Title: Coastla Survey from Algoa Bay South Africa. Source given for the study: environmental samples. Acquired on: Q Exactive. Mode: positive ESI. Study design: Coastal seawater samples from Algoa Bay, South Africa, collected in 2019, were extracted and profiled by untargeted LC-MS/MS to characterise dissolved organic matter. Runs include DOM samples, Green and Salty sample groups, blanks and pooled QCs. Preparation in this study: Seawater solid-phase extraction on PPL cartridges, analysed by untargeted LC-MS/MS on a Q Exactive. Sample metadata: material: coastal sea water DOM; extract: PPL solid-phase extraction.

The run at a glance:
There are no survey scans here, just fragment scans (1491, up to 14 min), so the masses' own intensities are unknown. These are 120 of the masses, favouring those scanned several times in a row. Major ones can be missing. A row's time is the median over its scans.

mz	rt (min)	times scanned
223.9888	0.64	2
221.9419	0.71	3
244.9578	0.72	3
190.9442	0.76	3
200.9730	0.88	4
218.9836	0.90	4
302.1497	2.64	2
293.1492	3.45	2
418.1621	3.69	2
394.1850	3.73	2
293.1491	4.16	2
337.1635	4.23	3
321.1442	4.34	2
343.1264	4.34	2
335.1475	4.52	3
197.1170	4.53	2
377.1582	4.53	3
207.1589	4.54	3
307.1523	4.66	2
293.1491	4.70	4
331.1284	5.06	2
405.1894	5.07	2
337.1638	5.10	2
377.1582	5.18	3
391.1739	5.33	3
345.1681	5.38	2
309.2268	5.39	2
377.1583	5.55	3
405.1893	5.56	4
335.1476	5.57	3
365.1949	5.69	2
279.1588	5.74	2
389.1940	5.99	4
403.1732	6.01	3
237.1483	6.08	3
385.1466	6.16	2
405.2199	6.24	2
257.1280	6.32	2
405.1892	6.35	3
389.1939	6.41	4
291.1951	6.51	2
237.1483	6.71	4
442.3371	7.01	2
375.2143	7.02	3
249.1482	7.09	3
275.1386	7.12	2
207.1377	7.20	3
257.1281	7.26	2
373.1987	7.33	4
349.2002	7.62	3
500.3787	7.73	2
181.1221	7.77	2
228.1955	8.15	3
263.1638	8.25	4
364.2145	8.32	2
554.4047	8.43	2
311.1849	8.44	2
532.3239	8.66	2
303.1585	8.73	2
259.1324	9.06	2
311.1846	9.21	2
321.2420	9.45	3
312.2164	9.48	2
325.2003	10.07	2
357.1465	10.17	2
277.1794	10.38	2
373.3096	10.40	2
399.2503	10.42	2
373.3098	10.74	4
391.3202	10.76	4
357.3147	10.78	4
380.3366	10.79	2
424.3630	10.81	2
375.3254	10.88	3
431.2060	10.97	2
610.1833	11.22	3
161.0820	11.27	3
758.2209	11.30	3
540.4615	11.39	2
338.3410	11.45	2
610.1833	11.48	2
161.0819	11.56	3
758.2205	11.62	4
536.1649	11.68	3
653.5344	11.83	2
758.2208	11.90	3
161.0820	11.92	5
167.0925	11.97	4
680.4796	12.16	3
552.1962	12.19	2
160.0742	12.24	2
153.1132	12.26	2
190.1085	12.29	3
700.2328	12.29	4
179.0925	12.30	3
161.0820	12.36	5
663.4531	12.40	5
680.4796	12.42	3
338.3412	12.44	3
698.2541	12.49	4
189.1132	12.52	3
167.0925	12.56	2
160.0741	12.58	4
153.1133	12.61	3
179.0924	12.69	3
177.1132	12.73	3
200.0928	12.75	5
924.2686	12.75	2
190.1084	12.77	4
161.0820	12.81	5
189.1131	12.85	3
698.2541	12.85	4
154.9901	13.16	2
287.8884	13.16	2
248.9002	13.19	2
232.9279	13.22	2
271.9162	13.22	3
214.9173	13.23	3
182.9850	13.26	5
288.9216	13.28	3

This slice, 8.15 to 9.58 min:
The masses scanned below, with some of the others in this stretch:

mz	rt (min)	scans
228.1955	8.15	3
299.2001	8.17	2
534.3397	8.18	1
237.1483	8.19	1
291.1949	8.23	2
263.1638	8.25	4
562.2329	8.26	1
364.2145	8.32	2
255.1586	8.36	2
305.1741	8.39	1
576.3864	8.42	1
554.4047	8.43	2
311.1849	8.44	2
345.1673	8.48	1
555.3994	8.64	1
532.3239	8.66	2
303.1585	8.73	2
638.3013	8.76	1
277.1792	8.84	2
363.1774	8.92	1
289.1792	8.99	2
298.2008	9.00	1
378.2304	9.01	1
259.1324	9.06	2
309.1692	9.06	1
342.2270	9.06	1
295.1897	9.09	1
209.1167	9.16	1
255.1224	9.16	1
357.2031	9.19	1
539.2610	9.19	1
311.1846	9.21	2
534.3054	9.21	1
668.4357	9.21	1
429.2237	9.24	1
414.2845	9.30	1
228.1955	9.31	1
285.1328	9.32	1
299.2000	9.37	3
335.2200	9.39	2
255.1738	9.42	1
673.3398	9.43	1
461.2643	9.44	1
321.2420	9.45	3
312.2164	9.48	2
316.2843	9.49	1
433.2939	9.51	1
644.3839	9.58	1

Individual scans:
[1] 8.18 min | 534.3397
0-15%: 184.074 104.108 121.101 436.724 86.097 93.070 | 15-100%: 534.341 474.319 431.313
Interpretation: Best ion formula, uncertain: C28H49NNaO7+. Estimated probability 0.57.
Fragment ions:
- 86.097 = C5H12N+
- 93.070 = C7H9+
- 104.108 = C5H14NO+
- 431.313 = C25H44NaO4+
- 474.319 = C26H45NNaO5+
- 534.341 = C28H49NNaO7+ (precursor)

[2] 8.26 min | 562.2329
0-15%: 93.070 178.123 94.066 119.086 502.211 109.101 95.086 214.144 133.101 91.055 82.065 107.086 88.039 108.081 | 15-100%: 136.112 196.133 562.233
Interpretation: Formula candidates: C21H40NO16+, score 0.78; C34H32N3O5+, score 0.19. Assuming C21H40NO16+: fragment formulas: 196.133 C11H18NO2+, 178.123 C11H16NO+, 136.112 C9H14N+, 94.066 C6H8N+, 93.070 C7H9+.

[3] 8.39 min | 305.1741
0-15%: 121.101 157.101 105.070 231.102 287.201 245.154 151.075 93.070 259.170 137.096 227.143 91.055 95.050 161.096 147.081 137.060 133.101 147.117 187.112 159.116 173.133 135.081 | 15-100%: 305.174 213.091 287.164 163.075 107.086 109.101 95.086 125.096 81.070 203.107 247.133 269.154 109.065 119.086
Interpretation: Composition C18H25O4+; not identified further. Estimated probability 1.00.
Fragment ions:
- 81.070 = C6H9+
- 91.055 = C7H7+
- 93.070 = C7H9+
- 95.050 = C6H7O+
- 95.086 = C7H11+
- 105.070 = C8H9+
- 107.086 = C8H11+
- 109.065 = C7H9O+
- 109.101 = C8H13+
- 119.086 = C9H11+
- 125.096 = C8H13O+
- 135.081 = C9H11O+
- 137.060 = C8H9O2+
- 137.096 = C9H13O+
- 147.081 = C10H11O+
- 147.117 = C11H15+
- 151.075 = C9H11O2+
- 157.101 = C12H13+
- 159.116 = C12H15+
- 161.096 = C11H13O+
- 163.075 = C10H11O2+
- 173.133 = C13H17+
- 187.112 = C13H15O+
- 203.107 = C13H15O2+
- 227.143 = C16H19O+
- 231.102 = C14H15O3+
- 245.154 = C16H21O2+
- 247.133 = C15H19O3+
- 259.170 = C17H23O2+
- 269.154 = C18H21O2+
- 287.164 = C18H23O3+
- 305.174 = C18H25O4+ (precursor)

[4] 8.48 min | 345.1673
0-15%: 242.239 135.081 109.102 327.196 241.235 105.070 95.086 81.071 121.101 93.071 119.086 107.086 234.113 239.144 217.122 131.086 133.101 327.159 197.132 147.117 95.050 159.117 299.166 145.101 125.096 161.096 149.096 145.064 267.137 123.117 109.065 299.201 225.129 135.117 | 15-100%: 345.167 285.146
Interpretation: C18H26NaO5+; most likely C18H26O5 as [M+Na]+. No structure assigned. Estimated probability 0.76.
Fragment ions:
- 81.071 = C6H9+
- 93.071 = C7H9+
- 95.050 = C6H7O+
- 95.086 = C7H11+
- 105.070 = C8H9+
- 107.086 = C8H11+
- 109.065 = C7H9O+
- 109.102 = C8H13+
- 119.086 = C9H11+
- 123.117 = C9H15+
- 125.096 = C8H13O+
- 131.086 = C10H11+
- 135.081 = C9H11O+
- 135.117 = C10H15+
- 147.117 = C11H15+
- 149.096 = C10H13O+
- 159.117 = C12H15+
- 161.096 = C11H13O+
- 197.132 = C15H17+
- 217.122 = C14H17O2+
- 239.144 = C17H19O+
- 285.146 = C16H22NaO3+
- 345.167 = C18H26NaO5+ (precursor)

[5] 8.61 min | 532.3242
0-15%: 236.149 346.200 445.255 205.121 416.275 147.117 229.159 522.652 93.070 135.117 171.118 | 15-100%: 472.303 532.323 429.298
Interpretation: Best ion formula, uncertain: C28H47NNaO7+. Estimated probability 0.88.
Fragment ions:
- 236.149 = C10H22NO5+
- 429.298 = C25H42NaO4+
- 472.303 = C26H43NNaO5+
- 532.323 = C28H47NNaO7+ (precursor)

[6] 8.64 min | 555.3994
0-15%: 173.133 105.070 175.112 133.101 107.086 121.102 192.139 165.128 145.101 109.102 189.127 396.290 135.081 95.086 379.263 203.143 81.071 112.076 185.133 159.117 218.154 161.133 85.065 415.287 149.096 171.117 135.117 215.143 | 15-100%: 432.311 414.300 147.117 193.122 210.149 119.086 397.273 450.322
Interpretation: Small ions: 173.133 C13H17+, 171.117 C13H15+, 165.128 C11H17O+, 161.133 C12H17+, 159.117 C12H15+, 149.096 C10H13O+, 147.117 C11H15+, 135.117 C10H15+, 135.081 C9H11O+, 119.086 C9H11+, 112.076 C6H10NO+, 109.102 C8H13+, 107.086 C8H11+, 105.070 C8H9+, 95.086 C7H11+, 85.065 C5H9O+, 81.071 C6H9+.

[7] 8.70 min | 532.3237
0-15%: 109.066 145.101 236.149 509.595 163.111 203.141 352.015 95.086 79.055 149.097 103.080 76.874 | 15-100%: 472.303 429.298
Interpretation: Neutral losses: C2H4O2 to 472.303. Formula candidates: C23H51NO10P+, score 0.29.

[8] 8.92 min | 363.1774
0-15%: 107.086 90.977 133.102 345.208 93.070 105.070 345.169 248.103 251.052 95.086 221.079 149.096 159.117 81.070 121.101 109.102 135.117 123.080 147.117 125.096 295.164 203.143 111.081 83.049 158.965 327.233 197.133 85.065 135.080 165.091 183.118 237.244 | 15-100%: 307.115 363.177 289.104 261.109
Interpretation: Best ion formula, uncertain: C18H28NaO6+. Estimated probability 0.61.
Fragment ions:
- 81.070 = C6H9+
- 93.070 = C7H9+
- 95.086 = C7H11+
- 105.070 = C8H9+
- 107.086 = C8H11+
- 149.096 = C10H13O+
- 159.117 = C12H15+
- 221.079 = C10H14NaO4+
- 261.109 = C13H18NaO4+
- 289.104 = C14H18NaO5+
- 307.115 = C14H20NaO6+
- 363.177 = C18H28NaO6+ (precursor)

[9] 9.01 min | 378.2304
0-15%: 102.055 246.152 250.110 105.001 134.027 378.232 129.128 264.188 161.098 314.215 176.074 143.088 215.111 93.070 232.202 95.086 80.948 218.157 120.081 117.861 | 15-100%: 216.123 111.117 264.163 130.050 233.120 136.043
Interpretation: C18H36NO5S+; most likely C18H35NO5S as [M+H]+. No structure assigned. Estimated probability 0.78.
Fragment ions:
- 102.055 = C4H8NO2+
- 111.117 = C8H15+
- 130.050 = C5H8NO3+
- 136.043 = C4H10NO2S+
- 216.123 = C10H18NO4+
- 233.120 = C11H21O3S+
- 246.152 = C12H24NO2S+
- 264.163 = C12H26NO3S+
- 378.232 = C18H36NO5S+ (precursor)

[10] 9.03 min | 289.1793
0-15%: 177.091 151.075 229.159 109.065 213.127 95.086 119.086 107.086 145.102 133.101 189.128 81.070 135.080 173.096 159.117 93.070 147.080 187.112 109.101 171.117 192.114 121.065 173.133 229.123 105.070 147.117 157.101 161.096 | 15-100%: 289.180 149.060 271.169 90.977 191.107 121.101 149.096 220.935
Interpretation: C18H25O3+; most likely C18H24O3 as [M+H]+. No structure assigned. Estimated probability 0.87.
Fragment ions:
- 81.070 = C6H9+
- 93.070 = C7H9+
- 95.086 = C7H11+
- 105.070 = C8H9+
- 107.086 = C8H11+
- 109.065 = C7H9O+
- 109.101 = C8H13+
- 119.086 = C9H11+
- 121.065 = C8H9O+
- 135.080 = C9H11O+
- 147.080 = C10H11O+
- 147.117 = C11H15+
- 149.060 = C9H9O2+
- 149.096 = C10H13O+
- 151.075 = C9H11O2+
- 157.101 = C12H13+
- 159.117 = C12H15+
- 161.096 = C11H13O+
- 171.117 = C13H15+
- 173.096 = C12H13O+
- 173.133 = C13H17+
- 177.091 = C11H13O2+
- 187.112 = C13H15O+
- 189.128 = C13H17O+
- 191.107 = C12H15O2+
- 213.127 = C15H17O+
- 229.123 = C15H17O2+
- 229.159 = C16H21O+
- 271.169 = C18H23O2+
- 289.180 = C18H25O3+ (precursor)

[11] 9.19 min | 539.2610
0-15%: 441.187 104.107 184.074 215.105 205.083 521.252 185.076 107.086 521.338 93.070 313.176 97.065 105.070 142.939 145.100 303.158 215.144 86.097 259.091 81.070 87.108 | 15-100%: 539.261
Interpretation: Neutral losses: H2O to 521.252. Small ions: 107.086 C8H11+, 104.107 C5H14NO+, 97.065 C6H9O+, 93.070 C7H9+, 86.097 C5H12N+, 81.070 C6H9+. Often a marker: 104.107 (choline); isomers are possible.

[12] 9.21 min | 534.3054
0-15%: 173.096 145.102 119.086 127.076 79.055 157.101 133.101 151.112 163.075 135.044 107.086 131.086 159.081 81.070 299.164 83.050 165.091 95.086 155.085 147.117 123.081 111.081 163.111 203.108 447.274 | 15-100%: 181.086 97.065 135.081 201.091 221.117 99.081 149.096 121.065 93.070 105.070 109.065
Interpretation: C29H44NO8+; most likely C29H40O8 as [M+NH4]+. No structure assigned. Estimated probability 0.85.
Fragment ions:
- 79.055 = C6H7+
- 81.070 = C6H9+
- 83.050 = C5H7O+
- 93.070 = C7H9+
- 95.086 = C7H11+
- 97.065 = C6H9O+
- 99.081 = C6H11O+
- 105.070 = C8H9+
- 107.086 = C8H11+
- 109.065 = C7H9O+
- 111.081 = C7H11O+
- 119.086 = C9H11+
- 121.065 = C8H9O+
- 123.081 = C8H11O+
- 127.076 = C7H11O2+
- 131.086 = C10H11+
- 135.044 = C8H7O2+
- 135.081 = C9H11O+
- 147.117 = C11H15+
- 149.096 = C10H13O+
- 151.112 = C10H15O+
- 155.085 = C12H11+
- 157.101 = C12H13+
- 159.081 = C11H11O+
- 163.075 = C10H11O2+
- 163.111 = C11H15O+
- 165.091 = C10H13O2+
- 173.096 = C12H13O+
- 181.086 = C10H13O3+
- 201.091 = C13H13O2+
- 203.108 = C13H15O2+
- 221.117 = C13H17O3+
- 299.164 = C19H23O3+
- 447.274 = C26H39O6+

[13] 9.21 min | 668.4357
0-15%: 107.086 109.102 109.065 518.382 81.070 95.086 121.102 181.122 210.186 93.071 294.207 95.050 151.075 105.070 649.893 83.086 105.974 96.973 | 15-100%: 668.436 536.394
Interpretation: Best ion formula, uncertain: C36H62NO10+. This spectrum alone may not be enough to confirm it. Estimated probability 0.59.
Fragment ions:
- 81.070 = C6H9+
- 83.086 = C6H11+
- 93.071 = C7H9+
- 95.050 = C6H7O+
- 95.086 = C7H11+
- 105.070 = C8H9+
- 107.086 = C8H11+
- 109.065 = C7H9O+
- 109.102 = C8H13+
- 151.075 = C9H11O2+
- 181.122 = C11H17O2+
- 210.186 = C13H24NO+
- 294.207 = C17H28NO3+
- 536.394 = C31H54NO6+
- 668.436 = C36H62NO10+ (precursor)

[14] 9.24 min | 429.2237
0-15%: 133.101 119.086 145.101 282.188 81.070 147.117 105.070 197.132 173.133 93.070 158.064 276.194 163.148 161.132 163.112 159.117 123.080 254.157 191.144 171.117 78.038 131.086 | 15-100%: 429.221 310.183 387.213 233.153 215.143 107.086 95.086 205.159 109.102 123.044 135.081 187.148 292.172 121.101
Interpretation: Small ions: 173.133 C13H17+, 171.117 C13H15+, 163.148 C12H19+, 163.112 C11H15O+, 147.117 C11H15+, 135.081 C9H11O+, 131.086 C10H11+, 123.080 C8H11O+, 123.044 C7H7O2+, 119.086 C9H11+, 109.102 C8H13+, 107.086 C8H11+, 105.070 C8H9+, 95.086 C7H11+, 93.070 C7H9+, 81.070 C6H9+.

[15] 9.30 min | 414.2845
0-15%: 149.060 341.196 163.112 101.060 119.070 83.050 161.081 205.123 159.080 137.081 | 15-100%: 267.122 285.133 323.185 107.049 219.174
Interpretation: Composition C22H40NO6+; not identified further. Some main peaks are unassigned, so the spectrum may be mixed.

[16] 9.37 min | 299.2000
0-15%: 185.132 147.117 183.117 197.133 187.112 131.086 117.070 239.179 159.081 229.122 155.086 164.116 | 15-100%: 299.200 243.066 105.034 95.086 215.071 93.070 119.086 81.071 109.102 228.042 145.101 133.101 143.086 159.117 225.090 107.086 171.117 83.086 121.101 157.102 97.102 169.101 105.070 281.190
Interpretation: Composition C20H27O2+; not identified further. Estimated probability 1.00.
Structure candidates for C20H28O3 [M+H-H2O]+, most likely first:
- 15-deoxy-PGJ2, CCCCCC=CC=C1C(=O)C=CC1CC=CCCCC(=O)O: 0.16
- none of these: 0.84
Fragment ions:
- 81.071 = C6H9+
- 83.086 = C6H11+
- 93.070 = C7H9+
- 95.086 = C7H11+
- 97.102 = C7H13+
- 105.034 = C7H5O+
- 105.070 = C8H9+
- 107.086 = C8H11+
- 109.102 = C8H13+
- 117.070 = C9H9+
- 119.086 = C9H11+
- 131.086 = C10H11+
- 143.086 = C11H11+
- 147.117 = C11H15+
- 155.086 = C12H11+
- 157.102 = C12H13+
- 159.081 = C11H11O+
- 159.117 = C12H15+
- 169.101 = C13H13+
- 171.117 = C13H15+
- 183.117 = C14H15+
- 185.132 = C14H17+
- 187.112 = C13H15O+
- 197.133 = C15H17+
- 229.122 = C15H17O2+
- 239.179 = C18H23+
- 281.190 = C20H25O+
- 299.200 = C20H27O2+ (precursor)

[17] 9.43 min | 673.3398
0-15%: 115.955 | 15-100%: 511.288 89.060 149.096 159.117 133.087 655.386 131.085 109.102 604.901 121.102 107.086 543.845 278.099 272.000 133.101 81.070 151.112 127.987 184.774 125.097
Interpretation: Best ion formula, uncertain: C31H54NaO14+.
Fragment ions:
- 81.070 = C6H9+
- 89.060 = C4H9O2+
- 107.086 = C8H11+
- 109.102 = C8H13+
- 125.097 = C8H13O+
- 131.085 = C10H11+
- 149.096 = C10H13O+
- 151.112 = C10H15O+
- 159.117 = C12H15+
- 511.288 = C25H44NaO9+

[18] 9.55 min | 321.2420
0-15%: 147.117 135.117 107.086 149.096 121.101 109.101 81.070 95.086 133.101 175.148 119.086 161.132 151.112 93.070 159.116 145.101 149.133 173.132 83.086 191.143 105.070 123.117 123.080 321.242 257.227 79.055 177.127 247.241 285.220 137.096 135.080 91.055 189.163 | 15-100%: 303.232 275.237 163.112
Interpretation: Tentatively 12,15-Epoxy-13,14-dimethyloctadeca-12,14,16-trienoic acid, CC=Cc1oc(CCCCCCCCCCC(=O)O)c(C)c1C or a related isomer (C20H32O3, [M+H]+). Estimated probability 0.58.
Fragment ions:
- 81.070 = C6H9+
- 83.086 = C6H11+
- 93.070 = C7H9+
- 95.086 = C7H11+
- 107.086 = C8H11+
- 109.101 = C8H13+
- 119.086 = C9H11+
- 135.117 = C10H15+
- 147.117 = C11H15+
- 149.096 = C10H13O+
- 149.133 = C11H17+
- 151.112 = C10H15O+
- 159.116 = C12H15+
- 161.132 = C12H17+
- 163.112 = C11H15O+
- 173.132 = C13H17+
- 175.148 = C13H19+
- 275.237 = C19H31O+
- 303.232 = C20H31O2+
- 321.242 = C20H33O3+ (precursor)

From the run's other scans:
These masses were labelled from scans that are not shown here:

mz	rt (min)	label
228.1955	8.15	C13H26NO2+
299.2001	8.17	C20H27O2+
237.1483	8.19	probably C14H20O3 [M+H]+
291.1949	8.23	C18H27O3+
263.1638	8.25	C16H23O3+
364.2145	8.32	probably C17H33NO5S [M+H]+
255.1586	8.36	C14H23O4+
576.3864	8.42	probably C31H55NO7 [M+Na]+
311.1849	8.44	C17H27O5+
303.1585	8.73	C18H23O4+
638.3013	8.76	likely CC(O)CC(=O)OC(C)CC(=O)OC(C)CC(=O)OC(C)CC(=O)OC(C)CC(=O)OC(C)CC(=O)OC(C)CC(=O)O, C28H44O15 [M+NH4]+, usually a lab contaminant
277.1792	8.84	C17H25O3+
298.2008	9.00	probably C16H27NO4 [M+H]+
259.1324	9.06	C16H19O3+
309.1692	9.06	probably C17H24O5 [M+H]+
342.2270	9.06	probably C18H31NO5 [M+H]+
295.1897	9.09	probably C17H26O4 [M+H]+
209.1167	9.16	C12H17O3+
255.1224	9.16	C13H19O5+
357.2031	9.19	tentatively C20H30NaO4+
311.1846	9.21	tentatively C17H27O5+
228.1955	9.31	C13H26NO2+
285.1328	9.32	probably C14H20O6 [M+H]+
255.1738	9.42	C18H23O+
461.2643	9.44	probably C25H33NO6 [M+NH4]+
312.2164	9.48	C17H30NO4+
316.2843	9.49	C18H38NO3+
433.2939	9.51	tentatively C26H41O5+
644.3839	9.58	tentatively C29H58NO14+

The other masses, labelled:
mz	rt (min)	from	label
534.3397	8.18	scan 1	tentatively C28H49NNaO7+
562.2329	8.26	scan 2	not assigned
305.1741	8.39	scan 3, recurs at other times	C18H25O4+ (perhaps background, or a peak's tail)
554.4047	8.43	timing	probably [M+H]+ of the molecule that gives 576.3864 (C31H55NO7)
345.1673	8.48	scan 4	probably C18H26O5 [M+Na]+
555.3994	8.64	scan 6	not assigned
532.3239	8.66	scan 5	tentatively C28H47NNaO7+
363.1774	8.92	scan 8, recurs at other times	tentatively C18H28NaO6+ (perhaps background, or a peak's tail)
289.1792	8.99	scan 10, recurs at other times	probably C18H24O3 [M+H]+ (perhaps background, or a peak's tail)
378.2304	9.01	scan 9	probably C18H35NO5S [M+H]+
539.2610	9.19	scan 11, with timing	probably [M+Na]+ of the molecule that gives 534.3054 (C29H40O8)
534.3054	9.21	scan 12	probably C29H40O8 [M+NH4]+
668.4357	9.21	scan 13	tentatively C36H62NO10+
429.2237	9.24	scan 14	not assigned
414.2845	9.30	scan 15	probably C22H40NO6+ (the spectrum may be mixed)
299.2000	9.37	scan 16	C20H27O2+
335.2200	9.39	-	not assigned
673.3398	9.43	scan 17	tentatively C31H54NaO14+
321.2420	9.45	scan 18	tentatively 12,15-Epoxy-13,14-dimethyloctadeca-12,14,16-trienoic acid or an isomer, C20H32O3 [M+H]+

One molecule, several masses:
- At 8.42 min, 2 masses probably come from one molecule, C31H55NO7: 576.3864 [M+Na]+ and 554.4047 [M+H]+.
- At 9.21 min, 2 masses probably come from one molecule, C29H40O8: 534.3054 [M+NH4]+ and 539.2610 [M+Na]+.